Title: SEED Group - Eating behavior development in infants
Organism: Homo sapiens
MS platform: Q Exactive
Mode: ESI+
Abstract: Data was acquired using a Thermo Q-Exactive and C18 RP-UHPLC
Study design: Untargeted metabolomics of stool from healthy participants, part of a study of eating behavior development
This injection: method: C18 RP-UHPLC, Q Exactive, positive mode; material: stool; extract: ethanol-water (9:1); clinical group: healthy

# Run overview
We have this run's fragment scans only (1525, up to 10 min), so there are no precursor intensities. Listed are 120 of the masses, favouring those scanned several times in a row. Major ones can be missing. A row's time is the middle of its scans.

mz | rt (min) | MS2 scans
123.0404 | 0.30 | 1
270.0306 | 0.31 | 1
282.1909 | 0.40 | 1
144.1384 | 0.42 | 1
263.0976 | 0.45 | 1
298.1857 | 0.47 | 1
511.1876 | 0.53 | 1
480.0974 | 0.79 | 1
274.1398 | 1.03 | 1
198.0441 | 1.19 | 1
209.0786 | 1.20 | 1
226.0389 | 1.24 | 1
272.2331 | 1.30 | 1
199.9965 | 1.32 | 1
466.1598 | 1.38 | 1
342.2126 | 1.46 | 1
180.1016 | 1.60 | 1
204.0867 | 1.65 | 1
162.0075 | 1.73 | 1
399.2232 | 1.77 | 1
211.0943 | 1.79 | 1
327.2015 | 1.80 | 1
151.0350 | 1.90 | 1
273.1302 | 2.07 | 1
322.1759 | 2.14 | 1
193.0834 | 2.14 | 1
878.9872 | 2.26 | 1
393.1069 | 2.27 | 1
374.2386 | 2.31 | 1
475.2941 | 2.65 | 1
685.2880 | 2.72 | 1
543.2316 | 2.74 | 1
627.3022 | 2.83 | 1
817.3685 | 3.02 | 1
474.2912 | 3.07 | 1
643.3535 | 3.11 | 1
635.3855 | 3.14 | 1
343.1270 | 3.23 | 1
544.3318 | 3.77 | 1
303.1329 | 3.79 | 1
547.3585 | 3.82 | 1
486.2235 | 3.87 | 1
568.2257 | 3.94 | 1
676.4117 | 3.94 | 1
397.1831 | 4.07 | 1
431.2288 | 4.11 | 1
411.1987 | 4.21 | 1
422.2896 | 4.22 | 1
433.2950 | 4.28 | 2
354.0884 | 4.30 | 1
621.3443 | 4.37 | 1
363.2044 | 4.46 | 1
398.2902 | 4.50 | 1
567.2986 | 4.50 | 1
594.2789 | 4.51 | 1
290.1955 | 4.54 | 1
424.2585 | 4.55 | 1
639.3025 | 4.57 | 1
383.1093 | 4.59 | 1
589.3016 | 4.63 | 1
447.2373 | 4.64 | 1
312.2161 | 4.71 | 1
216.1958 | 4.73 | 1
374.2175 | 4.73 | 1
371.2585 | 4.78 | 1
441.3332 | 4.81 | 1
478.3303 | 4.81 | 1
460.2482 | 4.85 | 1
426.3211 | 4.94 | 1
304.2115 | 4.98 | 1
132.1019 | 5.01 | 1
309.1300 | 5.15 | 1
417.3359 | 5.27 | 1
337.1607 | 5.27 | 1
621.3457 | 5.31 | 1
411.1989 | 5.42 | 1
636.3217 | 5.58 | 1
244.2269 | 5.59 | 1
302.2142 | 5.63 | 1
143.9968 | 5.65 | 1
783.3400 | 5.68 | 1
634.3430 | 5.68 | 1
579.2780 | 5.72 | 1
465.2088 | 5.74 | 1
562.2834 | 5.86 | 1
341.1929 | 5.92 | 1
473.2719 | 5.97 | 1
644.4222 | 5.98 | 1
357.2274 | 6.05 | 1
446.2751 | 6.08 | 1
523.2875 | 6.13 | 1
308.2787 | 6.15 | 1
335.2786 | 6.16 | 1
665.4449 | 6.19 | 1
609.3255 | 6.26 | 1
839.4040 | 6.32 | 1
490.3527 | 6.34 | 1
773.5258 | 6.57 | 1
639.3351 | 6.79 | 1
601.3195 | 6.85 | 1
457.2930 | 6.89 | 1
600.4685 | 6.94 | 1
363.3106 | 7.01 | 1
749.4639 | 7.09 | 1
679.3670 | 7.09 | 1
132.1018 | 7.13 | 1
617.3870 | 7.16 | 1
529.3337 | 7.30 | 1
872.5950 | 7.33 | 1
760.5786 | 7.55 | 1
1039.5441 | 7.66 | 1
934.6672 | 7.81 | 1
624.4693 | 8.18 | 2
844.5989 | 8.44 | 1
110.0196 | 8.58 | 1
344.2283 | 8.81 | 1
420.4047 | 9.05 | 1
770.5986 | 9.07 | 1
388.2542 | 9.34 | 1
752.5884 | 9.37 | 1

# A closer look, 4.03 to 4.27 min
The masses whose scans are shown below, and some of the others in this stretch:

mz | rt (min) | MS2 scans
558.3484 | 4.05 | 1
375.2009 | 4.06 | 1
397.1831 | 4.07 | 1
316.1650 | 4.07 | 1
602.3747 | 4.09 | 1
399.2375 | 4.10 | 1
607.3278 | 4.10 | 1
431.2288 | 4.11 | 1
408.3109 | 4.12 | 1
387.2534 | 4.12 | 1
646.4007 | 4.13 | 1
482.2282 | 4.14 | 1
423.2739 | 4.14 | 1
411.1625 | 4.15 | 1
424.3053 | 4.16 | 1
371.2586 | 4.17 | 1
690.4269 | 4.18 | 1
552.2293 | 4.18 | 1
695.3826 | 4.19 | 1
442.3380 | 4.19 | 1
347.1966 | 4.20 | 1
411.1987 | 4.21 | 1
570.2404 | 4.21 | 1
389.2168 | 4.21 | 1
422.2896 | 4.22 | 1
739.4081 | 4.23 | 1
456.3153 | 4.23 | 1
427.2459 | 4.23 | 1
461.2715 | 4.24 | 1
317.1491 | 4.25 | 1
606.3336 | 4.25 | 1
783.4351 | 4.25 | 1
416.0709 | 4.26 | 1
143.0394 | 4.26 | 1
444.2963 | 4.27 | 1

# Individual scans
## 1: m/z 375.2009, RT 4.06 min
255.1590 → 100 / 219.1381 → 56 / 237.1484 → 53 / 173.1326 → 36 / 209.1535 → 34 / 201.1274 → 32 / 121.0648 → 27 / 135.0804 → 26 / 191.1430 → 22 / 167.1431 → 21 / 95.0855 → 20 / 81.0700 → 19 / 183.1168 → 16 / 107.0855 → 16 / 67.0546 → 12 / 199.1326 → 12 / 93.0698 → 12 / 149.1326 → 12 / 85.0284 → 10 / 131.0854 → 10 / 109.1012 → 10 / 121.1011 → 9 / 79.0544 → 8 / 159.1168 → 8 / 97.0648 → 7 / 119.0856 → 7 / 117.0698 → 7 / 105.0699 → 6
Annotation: Likely formula C18H30O8 ([M+H]+, ion C18H31O8+). (p = 0.81).
Peaks: 67.0546 C5H7+ | 79.0544 C6H7+ | 81.0700 C6H9+ | 85.0284 C4H5O2+ | 93.0698 C7H9+ | 95.0855 C7H11+ | 97.0648 C6H9O+ | 105.0699 C8H9+ | 107.0855 C8H11+ | 109.1012 C8H13+ | 117.0698 C9H9+ | 119.0856 C9H11+ | 121.0648 C8H9O+ | 131.0854 C10H11+ | 135.0804 C9H11O+ | 149.1326 C11H17+ | 159.1168 C12H15+ | 167.1431 C11H19O+ | 173.1326 C13H17+ | 183.1168 C14H15+ | 191.1430 C13H19O+ (loss of C5H12O7) | 199.1326 C11H19O3+ (loss of C7H12O5) | 201.1274 C14H17O+ | 209.1535 C13H21O2+ (loss of C5H10O6) | 237.1484 C14H21O3+ (loss of C4H10O5) | 255.1590 C14H23O4+ (loss of C4H8O4)

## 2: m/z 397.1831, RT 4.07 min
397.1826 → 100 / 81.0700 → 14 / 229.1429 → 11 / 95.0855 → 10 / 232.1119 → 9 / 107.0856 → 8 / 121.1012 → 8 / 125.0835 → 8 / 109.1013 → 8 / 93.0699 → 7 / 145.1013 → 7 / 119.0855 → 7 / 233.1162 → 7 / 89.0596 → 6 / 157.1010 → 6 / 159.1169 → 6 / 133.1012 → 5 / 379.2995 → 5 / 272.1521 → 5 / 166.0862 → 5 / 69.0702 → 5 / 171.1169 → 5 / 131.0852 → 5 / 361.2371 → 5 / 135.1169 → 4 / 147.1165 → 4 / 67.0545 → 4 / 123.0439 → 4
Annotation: Elutes with scan 1, and together they fit one molecule, C18H30O8, as [M+H]+ there and [M+Na]+ here. The ion is then C18H30NaO8+.
Peaks: 67.0545 C5H7+ | 69.0702 C5H9+ | 81.0700 C6H9+ | 89.0596 C4H9O2+ | 93.0699 C7H9+ | 95.0855 C7H11+ | 107.0856 C8H11+ | 109.1013 C8H13+ | 119.0855 C9H11+ | 123.0439 C7H7O2+ | 131.0852 C10H11+ | 135.1169 C10H15+ | 145.1013 C11H13+ | 147.1165 C11H15+ | 157.1010 C12H13+ | 159.1169 C12H15+ | 171.1169 C13H15+ | 229.1429 C12H21O4+ (loss of C6H9NaO4) | 397.1826 C18H30NaO8+ (precursor)

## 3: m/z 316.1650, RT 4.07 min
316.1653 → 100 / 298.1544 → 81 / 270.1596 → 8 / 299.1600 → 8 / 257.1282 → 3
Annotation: Likely formula C17H21N3O3 ([M+H]+, ion C17H22N3O3+). (p = 0.89).
Peaks: 257.1282 C15H17N2O2+ (loss of C2H5NO) | 270.1596 C16H20N3O+ (loss of CH2O2) | 298.1544 C17H20N3O2+ (loss of H2O) | 316.1653 C17H22N3O3+ (precursor)
Structure candidates for C17H21N3O3 [M+H]+, most likely first: CCn1c(=O)c([N+](=O)[O-])c(N2CCC(C)CC2)c2ccccc21 (0.11) | other (0.89)

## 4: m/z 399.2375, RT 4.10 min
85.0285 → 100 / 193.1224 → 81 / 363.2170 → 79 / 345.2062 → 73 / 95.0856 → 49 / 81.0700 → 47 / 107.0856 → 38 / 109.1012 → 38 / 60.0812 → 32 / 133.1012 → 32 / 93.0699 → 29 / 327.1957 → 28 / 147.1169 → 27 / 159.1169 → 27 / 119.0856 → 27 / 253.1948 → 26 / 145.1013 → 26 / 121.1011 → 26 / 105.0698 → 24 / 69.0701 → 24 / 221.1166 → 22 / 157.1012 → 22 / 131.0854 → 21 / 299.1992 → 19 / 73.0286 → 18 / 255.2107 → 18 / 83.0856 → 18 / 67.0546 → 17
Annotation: Mass differences fit 2 H2O to 363.2170, 3 H2O to 345.2062. Small ions: 159.1169 C12H15+, 157.1012 C12H13+, 147.1169 C11H15+, 145.1013 C11H13+, 131.0854 C10H11+, 119.0856 C9H11+, 109.1012 C8H13+, 107.0856 C8H11+, 105.0698 C8H9+, 95.0856 C7H11+, 93.0699 C7H9+, 85.0285 C4H5O2+, 83.0856 C6H11+, 81.0700 C6H9+, 73.0286 C3H5O2+, 69.0701 C5H9+, 67.0546 C5H7+, 60.0812 C3H10N+.

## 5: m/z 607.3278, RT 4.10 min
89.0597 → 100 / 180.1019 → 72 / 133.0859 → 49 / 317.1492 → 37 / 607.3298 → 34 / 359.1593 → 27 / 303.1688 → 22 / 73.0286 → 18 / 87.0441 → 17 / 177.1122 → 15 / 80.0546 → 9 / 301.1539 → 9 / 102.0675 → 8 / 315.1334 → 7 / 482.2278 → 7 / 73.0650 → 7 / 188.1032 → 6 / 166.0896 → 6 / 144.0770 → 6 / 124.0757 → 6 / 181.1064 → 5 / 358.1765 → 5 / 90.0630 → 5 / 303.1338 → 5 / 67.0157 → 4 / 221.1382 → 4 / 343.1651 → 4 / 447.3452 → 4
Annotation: Likely formula C27H52O13 ([M+Na]+, ion C27H52NaO13+). This ion alone may not settle the call. (p = 0.89).
Peaks: 67.0157 C2H4NaO+ | 73.0286 C3H5O2+ | 73.0650 C4H9O+ | 87.0441 C4H7O2+ | 89.0597 C4H9O2+ | 177.1122 C8H17O4+ | 221.1382 C10H21O5+ | 607.3298 C27H52NaO13+ (precursor)

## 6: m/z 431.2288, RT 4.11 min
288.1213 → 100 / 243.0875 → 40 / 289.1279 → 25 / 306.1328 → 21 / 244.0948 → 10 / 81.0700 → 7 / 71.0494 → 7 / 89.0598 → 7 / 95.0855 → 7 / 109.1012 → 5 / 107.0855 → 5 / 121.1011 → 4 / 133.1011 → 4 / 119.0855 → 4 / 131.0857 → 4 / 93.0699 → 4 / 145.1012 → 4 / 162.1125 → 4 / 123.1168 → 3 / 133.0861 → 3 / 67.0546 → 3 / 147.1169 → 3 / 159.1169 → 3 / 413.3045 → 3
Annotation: Small ions: 109.1012 C8H13+, 107.0855 C8H11+, 95.0855 C7H11+, 89.0598 C4H9O2+, 81.0700 C6H9+, 71.0494 C4H7O+. Formula candidates: C22H31N4O5+ 0.34; C21H35O9+ 0.28.

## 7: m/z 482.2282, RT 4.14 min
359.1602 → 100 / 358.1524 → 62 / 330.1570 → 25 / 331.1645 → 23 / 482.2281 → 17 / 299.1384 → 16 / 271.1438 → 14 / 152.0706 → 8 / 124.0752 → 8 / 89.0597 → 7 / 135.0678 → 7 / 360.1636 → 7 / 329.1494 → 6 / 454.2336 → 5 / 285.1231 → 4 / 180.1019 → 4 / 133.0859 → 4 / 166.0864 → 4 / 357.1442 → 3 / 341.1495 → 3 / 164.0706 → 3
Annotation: Likely formula C26H31N3O6 ([M+H]+, ion C26H32N3O6+). (p = 0.78). Class: Tetrapyrroles and derivatives.
Peaks: 124.0752 C7H10NO+ | 152.0706 C8H10NO2+ | 180.1019 C10H14NO2+ | 271.1438 C16H19N2O2+ | 285.1231 C16H17N2O3+ (loss of C10H15NO3) | 299.1384 C17H19N2O3+ (loss of C9H13NO3) | 329.1494 C18H21N2O4+ (loss of C8H11NO2) | 330.1570 C18H22N2O4+• | 331.1645 C18H23N2O4+ (loss of C8H9NO2) | 358.1524 C19H22N2O5+• | 359.1602 C19H23N2O5+ (loss of C7H9NO) | 454.2336 C25H32N3O5+ (loss of CO) | 482.2281 C26H32N3O6+ (precursor)

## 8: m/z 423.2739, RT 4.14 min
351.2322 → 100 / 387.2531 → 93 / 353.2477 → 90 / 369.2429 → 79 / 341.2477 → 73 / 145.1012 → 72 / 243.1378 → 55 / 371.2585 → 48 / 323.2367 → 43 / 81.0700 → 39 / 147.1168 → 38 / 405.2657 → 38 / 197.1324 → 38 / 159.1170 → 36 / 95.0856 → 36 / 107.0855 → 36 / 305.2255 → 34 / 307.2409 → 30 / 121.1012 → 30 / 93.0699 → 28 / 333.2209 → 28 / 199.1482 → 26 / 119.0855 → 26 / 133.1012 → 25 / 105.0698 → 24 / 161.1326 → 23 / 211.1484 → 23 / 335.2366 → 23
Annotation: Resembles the [M+H]+ spectrum of 3-alpha-7-beta-12-keto (CC(CCC(=O)O)C1CCC2C3C(O)CC4CC(O)CCC4(C)C3CC(=O)C12C, m/z 407.2792); the precursor differs by +O. Formula C24H38O6, [M+H]+. The formula is firmer than the structure.
Peaks: 81.0700 C6H9+ | 93.0699 C7H9+ | 95.0856 C7H11+ | 105.0698 C8H9+ | 107.0855 C8H11+ | 119.0855 C9H11+ | 145.1012 C11H13+ | 147.1168 C11H15+ | 159.1170 C12H15+ | 161.1326 C12H17+ | 197.1324 C15H17+ | 199.1482 C15H19+ | 211.1484 C16H19+ | 307.2409 C23H31+ | 323.2367 C23H31O+ | 333.2209 C24H29O+ | 341.2477 C23H33O2+ | 351.2322 C24H31O2+ | 369.2429 C24H33O3+ (loss of 3 H2O) | 387.2531 C24H35O4+ (loss of 2 H2O)

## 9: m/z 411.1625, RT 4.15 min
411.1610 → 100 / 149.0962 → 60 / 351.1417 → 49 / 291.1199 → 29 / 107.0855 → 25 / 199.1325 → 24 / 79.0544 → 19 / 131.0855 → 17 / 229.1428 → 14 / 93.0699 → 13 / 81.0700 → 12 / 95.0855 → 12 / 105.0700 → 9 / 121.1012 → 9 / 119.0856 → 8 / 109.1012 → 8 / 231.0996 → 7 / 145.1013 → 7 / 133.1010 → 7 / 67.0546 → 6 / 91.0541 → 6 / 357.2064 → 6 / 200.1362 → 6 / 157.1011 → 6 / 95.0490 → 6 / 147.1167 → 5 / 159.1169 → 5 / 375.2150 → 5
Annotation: Likely formula C18H28O9 ([M+Na]+, ion C18H28NaO9+). (p = 0.89).
Peaks: 67.0546 C5H7+ | 79.0544 C6H7+ | 81.0700 C6H9+ | 91.0541 C7H7+ | 93.0699 C7H9+ | 95.0490 C6H7O+ | 95.0855 C7H11+ | 105.0700 C8H9+ | 107.0855 C8H11+ | 109.1012 C8H13+ | 119.0856 C9H11+ | 131.0855 C10H11+ | 145.1013 C11H13+ | 147.1167 C11H15+ | 149.0962 C10H13O+ | 157.1011 C12H13+ | 159.1169 C12H15+ | 199.1325 C11H19O3+ | 229.1428 C12H21O4+ (loss of C6H7NaO5) | 231.0996 C12H16NaO3+ (loss of C6H12O6) | 291.1199 C14H20NaO5+ (loss of C4H8O4) | 351.1417 C16H24NaO7+ (loss of C2H4O2) | 411.1610 C18H28NaO9+ (precursor)

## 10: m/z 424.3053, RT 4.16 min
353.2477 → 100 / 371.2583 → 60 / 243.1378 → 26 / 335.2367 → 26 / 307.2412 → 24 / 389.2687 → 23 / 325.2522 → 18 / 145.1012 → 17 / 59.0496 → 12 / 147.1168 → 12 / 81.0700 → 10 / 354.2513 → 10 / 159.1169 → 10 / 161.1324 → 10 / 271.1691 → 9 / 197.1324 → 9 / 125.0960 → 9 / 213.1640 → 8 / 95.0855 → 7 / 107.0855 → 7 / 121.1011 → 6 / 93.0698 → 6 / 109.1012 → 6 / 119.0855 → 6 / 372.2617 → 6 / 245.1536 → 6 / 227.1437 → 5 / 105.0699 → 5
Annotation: 3-alpha-7-beta-12-keto, CC(CCC(=O)O)C1CCC2C3C(O)CC4CC(O)CCC4(C)C3CC(=O)C12C or a close isomer (C24H38O5, [M+NH4]+). (p = 0.92).
Peaks: 59.0496 C3H7O+ | 81.0700 C6H9+ | 93.0698 C7H9+ | 95.0855 C7H11+ | 105.0699 C8H9+ | 107.0855 C8H11+ | 109.1012 C8H13+ | 119.0855 C9H11+ | 125.0960 C8H13O+ | 145.1012 C11H13+ | 147.1168 C11H15+ | 159.1169 C12H15+ | 161.1324 C12H17+ | 197.1324 C15H17+ | 213.1640 C16H21+ | 227.1437 C16H19O+ | 307.2412 C23H31+ | 325.2522 C23H33O+ | 335.2367 C24H31O+ | 353.2477 C24H33O2+ | 371.2583 C24H35O3+ (loss of 2 H2O + NH3) | 389.2687 C24H37O4+ (loss of H2O + NH3)
Structure candidates for C24H38O5 [M+NH4]+, most likely first: 3-alpha-7-beta-12-keto, CC(CCC(=O)O)C1CCC2C3C(O)CC4CC(O)CCC4(C)C3CC(=O)C12C (0.39) | other (0.61)

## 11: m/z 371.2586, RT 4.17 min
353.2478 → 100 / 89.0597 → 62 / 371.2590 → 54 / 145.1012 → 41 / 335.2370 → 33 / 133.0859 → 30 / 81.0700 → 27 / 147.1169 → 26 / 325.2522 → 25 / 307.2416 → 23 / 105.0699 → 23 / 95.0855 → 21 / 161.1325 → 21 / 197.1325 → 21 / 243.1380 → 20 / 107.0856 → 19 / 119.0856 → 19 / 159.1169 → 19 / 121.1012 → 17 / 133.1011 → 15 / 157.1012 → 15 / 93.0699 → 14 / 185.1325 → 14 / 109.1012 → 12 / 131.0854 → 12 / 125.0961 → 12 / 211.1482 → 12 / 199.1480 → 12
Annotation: Elutes with scan 10, and together they fit one molecule, C24H38O5, as [M+NH4]+ there and [M+H-2H2O]+ here. So this ion is probably C24H35O3+.
Peaks: 81.0700 C6H9+ | 93.0699 C7H9+ | 95.0855 C7H11+ | 105.0699 C8H9+ | 107.0856 C8H11+ | 109.1012 C8H13+ | 119.0856 C9H11+ | 125.0961 C8H13O+ | 131.0854 C10H11+ | 145.1012 C11H13+ | 147.1169 C11H15+ | 157.1012 C12H13+ | 159.1169 C12H15+ | 161.1325 C12H17+ | 185.1325 C14H17+ (loss of C10H18O3) | 197.1325 C15H17+ (loss of C9H18O3) | 199.1480 C15H19+ (loss of C9H16O3) | 211.1482 C16H19+ (loss of C8H16O3) | 243.1380 C16H19O2+ (loss of C8H16O) | 307.2416 C23H31+ (loss of CH2O2 + H2O) | 325.2522 C23H33O+ (loss of CH2O2) | 335.2370 C24H31O+ (loss of 2 H2O) | 353.2478 C24H33O2+ (loss of H2O) | 371.2590 C24H35O3+ (precursor)

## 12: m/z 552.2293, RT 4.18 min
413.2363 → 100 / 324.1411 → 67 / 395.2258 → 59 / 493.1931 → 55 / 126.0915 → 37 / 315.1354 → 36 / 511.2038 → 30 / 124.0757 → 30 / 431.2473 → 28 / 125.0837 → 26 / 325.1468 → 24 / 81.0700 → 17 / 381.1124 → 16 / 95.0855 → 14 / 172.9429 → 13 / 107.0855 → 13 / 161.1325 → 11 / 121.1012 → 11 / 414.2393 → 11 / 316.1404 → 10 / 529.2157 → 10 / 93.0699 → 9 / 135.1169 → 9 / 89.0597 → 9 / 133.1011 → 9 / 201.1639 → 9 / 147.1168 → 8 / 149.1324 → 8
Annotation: Small ions: 161.1325 C12H17+, 149.1324 C11H17+, 147.1168 C11H15+, 135.1169 C10H15+, 126.0915 C7H12NO+, 124.0757 C7H10NO+, 107.0855 C8H11+, 95.0855 C7H11+, 93.0699 C7H9+, 89.0597 C4H9O2+, 81.0700 C6H9+. Formula candidates: C20H40N3NaO11P+ 0.22.

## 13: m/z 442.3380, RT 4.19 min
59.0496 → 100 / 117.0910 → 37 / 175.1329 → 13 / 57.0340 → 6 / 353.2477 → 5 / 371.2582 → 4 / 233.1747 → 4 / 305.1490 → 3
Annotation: [M+NH4]+ of C21H44O8, probably PPG (7), CC(O)COC(C)COC(C)COC(C)COC(C)COC(C)COC(C)CO. (p = 0.85). Class: Organooxygen compounds.
Peaks: 57.0340 C3H5O+ | 59.0496 C3H7O+ | 117.0910 C6H13O2+ | 175.1329 C9H19O3+
Structure candidates for C21H44O8 [M+NH4]+, most likely first: PPG (7), CC(O)COC(C)COC(C)COC(C)COC(C)COC(C)COC(C)CO (0.85) | CC(O)COCC(C)OCC(C)OCC(C)OCC(C)OCC(C)OCC(C)O (0.03) | other (0.12)

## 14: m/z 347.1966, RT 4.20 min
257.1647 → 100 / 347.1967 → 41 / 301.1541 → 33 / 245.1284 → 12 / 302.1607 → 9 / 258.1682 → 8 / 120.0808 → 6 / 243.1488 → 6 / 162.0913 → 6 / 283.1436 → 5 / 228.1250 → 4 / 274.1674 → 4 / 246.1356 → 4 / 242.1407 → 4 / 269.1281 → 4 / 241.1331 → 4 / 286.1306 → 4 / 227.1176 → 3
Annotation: Likely formula C19H26N2O4 ([M+H]+, ion C19H27N2O4+). (p = 0.73).
Peaks: 120.0808 C8H10N+ | 162.0913 C10H12NO+ (loss of C9H15NO3) | 243.1488 C15H19N2O+ (loss of C4H8O3) | 245.1284 C14H17N2O2+ (loss of C5H10O2) | 257.1647 C16H21N2O+ (loss of C3H6O3) | 283.1436 C17H19N2O2+ | 301.1541 C17H21N2O3+ (loss of C2H6O) | 347.1967 C19H27N2O4+ (precursor)

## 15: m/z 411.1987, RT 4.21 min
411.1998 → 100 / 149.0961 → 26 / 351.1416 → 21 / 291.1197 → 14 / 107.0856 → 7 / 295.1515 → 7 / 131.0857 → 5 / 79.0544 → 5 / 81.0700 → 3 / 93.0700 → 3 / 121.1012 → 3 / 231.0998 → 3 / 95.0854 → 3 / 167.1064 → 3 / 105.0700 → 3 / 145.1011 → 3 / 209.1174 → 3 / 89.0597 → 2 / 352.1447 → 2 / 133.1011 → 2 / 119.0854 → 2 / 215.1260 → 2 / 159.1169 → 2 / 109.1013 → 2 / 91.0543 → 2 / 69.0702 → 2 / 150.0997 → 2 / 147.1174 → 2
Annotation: Likely formula C19H32O8 ([M+Na]+, ion C19H32NaO8+). (p = 0.85).
Peaks: 69.0702 C5H9+ | 79.0544 C6H7+ | 81.0700 C6H9+ | 89.0597 C4H9O2+ | 91.0543 C7H7+ | 93.0700 C7H9+ | 95.0854 C7H11+ | 105.0700 C8H9+ | 107.0856 C8H11+ | 109.1013 C8H13+ | 119.0854 C9H11+ | 131.0857 C10H11+ | 145.1011 C11H13+ | 147.1174 C11H15+ | 149.0961 C10H13O+ | 159.1169 C12H15+ | 167.1064 C10H15O2+ | 209.1174 C12H17O3+ | 215.1260 C9H20NaO4+ (loss of C10H12O4) | 231.0998 C12H16NaO3+ (loss of C7H16O5) | 291.1197 C14H20NaO5+ (loss of C5H12O3) | 295.1515 C14H24NaO5+ (loss of C5H8O3) | 351.1416 C16H24NaO7+ (loss of C3H8O) | 411.1998 C19H32NaO8+ (precursor)

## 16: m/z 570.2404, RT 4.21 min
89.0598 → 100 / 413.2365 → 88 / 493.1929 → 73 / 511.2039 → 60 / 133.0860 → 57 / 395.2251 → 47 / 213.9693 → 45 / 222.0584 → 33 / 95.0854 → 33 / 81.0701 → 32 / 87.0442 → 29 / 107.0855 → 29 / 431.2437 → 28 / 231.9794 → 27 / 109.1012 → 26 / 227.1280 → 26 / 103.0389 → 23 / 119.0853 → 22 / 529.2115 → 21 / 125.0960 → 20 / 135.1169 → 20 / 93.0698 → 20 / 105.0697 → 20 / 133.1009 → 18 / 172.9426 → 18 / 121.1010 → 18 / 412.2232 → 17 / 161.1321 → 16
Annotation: Small ions: 161.1321 C12H17+, 135.1169 C10H15+, 125.0960 C8H13O+, 119.0853 C9H11+, 109.1012 C8H13+, 107.0855 C8H11+, 105.0697 C8H9+, 103.0389 C4H7O3+, 95.0854 C7H11+, 93.0698 C7H9+, 89.0598 C4H9O2+, 87.0442 C4H7O2+, 81.0701 C6H9+.

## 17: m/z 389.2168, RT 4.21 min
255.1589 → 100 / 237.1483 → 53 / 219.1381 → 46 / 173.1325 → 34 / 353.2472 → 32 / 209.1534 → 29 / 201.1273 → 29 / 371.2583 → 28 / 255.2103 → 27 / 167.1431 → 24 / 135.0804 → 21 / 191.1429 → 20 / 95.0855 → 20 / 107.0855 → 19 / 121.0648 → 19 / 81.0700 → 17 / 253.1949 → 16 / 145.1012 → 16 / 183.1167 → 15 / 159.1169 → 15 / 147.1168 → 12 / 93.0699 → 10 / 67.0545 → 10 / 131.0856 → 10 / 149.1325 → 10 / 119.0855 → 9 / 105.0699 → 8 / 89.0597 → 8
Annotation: Appears at about the same time as scan 15, and together they fit one molecule, C19H32O8, as [M+Na]+ there and [M+H]+ here. The ion is then C19H33O8+.
Peaks: 67.0545 C5H7+ | 81.0700 C6H9+ | 89.0597 C4H9O2+ | 93.0699 C7H9+ | 95.0855 C7H11+ | 105.0699 C8H9+ | 107.0855 C8H11+ | 119.0855 C9H11+ | 121.0648 C8H9O+ | 131.0856 C10H11+ | 135.0804 C9H11O+ | 145.1012 C11H13+ | 147.1168 C11H15+ | 149.1325 C11H17+ | 159.1169 C12H15+ | 167.1431 C11H19O+ | 173.1325 C13H17+ | 183.1167 C14H15+ | 191.1429 C13H19O+ (loss of C6H14O7) | 201.1273 C14H17O+ | 209.1534 C13H21O2+ (loss of C6H12O6) | 237.1483 C14H21O3+ (loss of C5H12O5) | 255.1589 C14H23O4+ (loss of C5H10O4)

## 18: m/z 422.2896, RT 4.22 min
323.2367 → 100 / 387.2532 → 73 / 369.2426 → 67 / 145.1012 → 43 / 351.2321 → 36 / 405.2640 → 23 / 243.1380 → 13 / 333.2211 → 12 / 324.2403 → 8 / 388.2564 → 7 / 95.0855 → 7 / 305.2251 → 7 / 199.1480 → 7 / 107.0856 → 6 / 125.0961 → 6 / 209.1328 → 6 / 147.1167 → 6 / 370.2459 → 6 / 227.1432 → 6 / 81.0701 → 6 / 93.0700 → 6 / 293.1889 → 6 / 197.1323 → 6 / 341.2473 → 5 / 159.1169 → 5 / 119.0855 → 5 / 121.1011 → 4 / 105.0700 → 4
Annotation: [M+NH4]+ of C24H36O5; a weak lead is 3a-7,12-diketo-cholanic-acid, CC(CCC(=O)O)C1CCC2C3C(=O)CC4CC(O)CCC4(C)C3CC(=O)C12C or something close to it. (p = 0.64). Class: Steroids and steroid derivatives.
Peaks: 81.0701 C6H9+ | 93.0700 C7H9+ | 95.0855 C7H11+ | 107.0856 C8H11+ | 119.0855 C9H11+ | 125.0961 C8H13O+ | 145.1012 C11H13+ | 147.1167 C11H15+ | 159.1169 C12H15+ | 197.1323 C15H17+ | 199.1480 C15H19+ | 209.1328 C16H17+ | 227.1432 C16H19O+ | 293.1889 C21H25O+ | 305.2251 C23H29+ | 323.2367 C23H31O+ | 333.2211 C24H29O+ | 341.2473 C23H33O2+ | 351.2321 C24H31O2+ | 369.2426 C24H33O3+ (loss of 2 H2O + NH3) | 387.2532 C24H35O4+ (loss of H2O + NH3) | 405.2640 C24H37O5+ (loss of NH3)
Structure candidates for C24H36O5 [M+NH4]+, most likely first: 3a-7,12-diketo-cholanic-acid, CC(CCC(=O)O)C1CCC2C3C(=O)CC4CC(O)CCC4(C)C3CC(=O)C12C (0.34) | 3alpha-Hydroxy-1,7-dioxo-5beta-cholan-24-oic Acid, CC(CCC(=O)O)C1CCC2C3C(=O)CC4CC(O)CC(=O)C4(C)C3CCC12C (0.05) | CC(CCC(=O)O)C1CCC2C3CC(=O)C4CC(=O)CCC4(C)C3CC(O)C12C (0.03) | other (0.58)

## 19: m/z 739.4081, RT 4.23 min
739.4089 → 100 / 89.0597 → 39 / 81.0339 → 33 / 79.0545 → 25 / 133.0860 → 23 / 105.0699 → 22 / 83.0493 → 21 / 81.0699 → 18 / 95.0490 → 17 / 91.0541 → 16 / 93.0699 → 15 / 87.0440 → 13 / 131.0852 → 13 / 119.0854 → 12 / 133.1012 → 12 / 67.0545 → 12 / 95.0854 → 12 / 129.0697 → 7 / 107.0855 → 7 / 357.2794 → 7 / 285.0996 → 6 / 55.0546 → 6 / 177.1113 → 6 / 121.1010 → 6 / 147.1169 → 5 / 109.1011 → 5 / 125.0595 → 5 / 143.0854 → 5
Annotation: Likely formula C33H64O16 ([M+Na]+, ion C33H64NaO16+). This ion alone may not settle the call. (p = 0.83).
Peaks: 55.0546 C4H7+ | 67.0545 C5H7+ | 79.0545 C6H7+ | 81.0339 C5H5O+ | 81.0699 C6H9+ | 83.0493 C5H7O+ | 87.0440 C4H7O2+ | 89.0597 C4H9O2+ | 91.0541 C7H7+ | 93.0699 C7H9+ | 95.0490 C6H7O+ | 95.0854 C7H11+ | 105.0699 C8H9+ | 107.0855 C8H11+ | 109.1011 C8H13+ | 119.0854 C9H11+ | 125.0595 C7H9O2+ | 129.0697 C10H9+ | 131.0852 C10H11+ | 143.0854 C11H11+ | 147.1169 C11H15+ | 177.1113 C8H17O4+ | 357.2794 C24H37O2+ | 739.4089 C33H64NaO16+ (precursor)

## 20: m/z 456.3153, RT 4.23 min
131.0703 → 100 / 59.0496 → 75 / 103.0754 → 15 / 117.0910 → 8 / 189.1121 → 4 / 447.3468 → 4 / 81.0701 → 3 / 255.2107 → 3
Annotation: Likely formula C21H42O9 ([M+NH4]+, ion C21H46NO9+). (p = 0.95).
Peaks: 59.0496 C3H7O+ | 103.0754 C5H11O2+ | 117.0910 C6H13O2+ | 131.0703 C6H11O3+
Structure candidates for C21H42O9 [M+NH4]+, most likely first: CC(O)COC(C)COC(C)COC(C)COC(C)COC(C)COC(C)C(=O)O (in silico) (0.12) | other (0.88)

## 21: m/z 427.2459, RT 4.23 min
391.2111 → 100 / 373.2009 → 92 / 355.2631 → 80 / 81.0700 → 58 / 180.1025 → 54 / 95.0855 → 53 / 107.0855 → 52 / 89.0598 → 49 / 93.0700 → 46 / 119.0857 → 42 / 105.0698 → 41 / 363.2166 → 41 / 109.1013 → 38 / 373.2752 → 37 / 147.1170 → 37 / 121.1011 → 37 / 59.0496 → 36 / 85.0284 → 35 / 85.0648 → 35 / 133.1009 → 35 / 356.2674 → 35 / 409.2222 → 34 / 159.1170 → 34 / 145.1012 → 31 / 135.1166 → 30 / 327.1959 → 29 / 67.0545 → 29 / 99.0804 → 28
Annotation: Elutes with scan 18, and the two masses fit one molecule, C24H36O5, as [M+NH4]+ there and [M+Na]+ here. So this ion is probably C24H36NaO5+.
Peaks: 59.0496 C3H7O+ | 67.0545 C5H7+ | 81.0700 C6H9+ | 85.0284 C4H5O2+ | 85.0648 C5H9O+ | 93.0700 C7H9+ | 95.0855 C7H11+ | 99.0804 C6H11O+ | 105.0698 C8H9+ | 107.0855 C8H11+ | 109.1013 C8H13+ | 119.0857 C9H11+ | 135.1166 C10H15+ | 145.1012 C11H13+ | 147.1170 C11H15+ | 159.1170 C12H15+ | 327.1959 C21H27O3+ | 363.2166 C21H31O5+ (loss of C3H5Na)

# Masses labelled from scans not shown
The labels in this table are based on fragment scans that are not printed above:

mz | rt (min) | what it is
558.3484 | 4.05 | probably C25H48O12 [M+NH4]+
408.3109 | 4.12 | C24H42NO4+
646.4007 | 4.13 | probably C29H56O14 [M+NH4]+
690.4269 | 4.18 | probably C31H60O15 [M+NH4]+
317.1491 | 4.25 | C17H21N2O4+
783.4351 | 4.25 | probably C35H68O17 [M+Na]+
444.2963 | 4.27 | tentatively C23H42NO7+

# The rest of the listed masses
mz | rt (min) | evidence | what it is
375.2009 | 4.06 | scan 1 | probably C18H30O8 [M+H]+
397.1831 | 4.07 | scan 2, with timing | probably [M+Na]+ of the molecule that gives 375.2009 (C18H30O8)
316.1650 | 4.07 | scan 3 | probably C17H21N3O3 [M+H]+
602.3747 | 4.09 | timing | probably [M+NH4]+ of the molecule that gives 607.3278 (C27H52O13)
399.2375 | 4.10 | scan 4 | no label
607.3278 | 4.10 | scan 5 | probably C27H52O13 [M+Na]+
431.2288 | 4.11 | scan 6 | no label
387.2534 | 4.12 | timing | probably [M+H-2H2O]+ of the molecule that gives 423.2739 (C24H38O6)
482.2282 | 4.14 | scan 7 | probably C26H31N3O6 [M+H]+
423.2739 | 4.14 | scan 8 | probably C24H38O6 [M+H]+
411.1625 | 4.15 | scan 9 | probably C18H28O9 [M+Na]+
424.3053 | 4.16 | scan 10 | 3-alpha-7-beta-12-keto or an isomer, C24H38O5 [M+NH4]+
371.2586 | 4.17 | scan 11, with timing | probably [M+H-2H2O]+ of the molecule that gives 424.3053 (3-alpha-7-beta-12-keto or an isomer)
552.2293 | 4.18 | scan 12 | no label
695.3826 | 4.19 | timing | probably [M+Na]+ of the molecule that gives 690.4269 (C31H60O15)
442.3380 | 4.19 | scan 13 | likely PPG (7), C21H44O8 [M+NH4]+, usually a lab contaminant
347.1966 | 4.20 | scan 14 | probably C19H26N2O4 [M+H]+
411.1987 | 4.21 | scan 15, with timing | probably [M+Na]+ of the molecule that gives 389.2168 (C19H32O8)
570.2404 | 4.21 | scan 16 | no label
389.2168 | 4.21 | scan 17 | probably C19H32O8 [M+H]+
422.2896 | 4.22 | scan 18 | tentatively 3a-7,12-diketo-cholanic-acid or an isomer, C24H36O5 [M+NH4]+
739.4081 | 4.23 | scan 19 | probably C33H64O16 [M+Na]+
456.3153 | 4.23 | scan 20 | probably C21H42O9 [M+NH4]+
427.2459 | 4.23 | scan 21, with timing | probably [M+Na]+ of the molecule that gives 422.2896 (tentatively 3a-7,12-diketo-cholanic-acid or an isomer)
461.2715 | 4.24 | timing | probably [M+Na]+ of the molecule that gives 456.3153 (C21H42O9)
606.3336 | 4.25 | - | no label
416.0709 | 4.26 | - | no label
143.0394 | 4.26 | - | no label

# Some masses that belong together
- At 4.06 min, 2 masses probably come from one molecule, C18H30O8: 375.2009 [M+H]+ and 397.1831 [M+Na]+.
- At 4.10 min, 2 masses probably come from one molecule, C27H52O13: 607.3278 [M+Na]+ and 602.3747 [M+NH4]+.
- At 4.14 min, 2 masses probably come from one molecule, C24H38O6: 423.2739 [M+H]+ and 387.2534 [M+H-2H2O]+.
- At 4.16 min, 2 masses probably come from one molecule, 3-alpha-7-beta-12-keto or an isomer (C24H38O5): 424.3053 [M+NH4]+ and 371.2586 [M+H-2H2O]+.
- At 4.18 min, 2 masses probably come from one molecule, C31H60O15: 690.4269 [M+NH4]+ and 695.3826 [M+Na]+.
- At 4.21 min, 2 masses probably come from one molecule, C19H32O8: 389.2168 [M+H]+ and 411.1987 [M+Na]+.
- At 4.22 min, 2 masses probably come from one molecule, tentatively 3a-7,12-diketo-cholanic-acid or an isomer (C24H36O5): 422.2896 [M+NH4]+ and 427.2459 [M+Na]+.
- At 4.23 min, 2 masses probably come from one molecule, C21H42O9: 456.3153 [M+NH4]+ and 461.2715 [M+Na]+.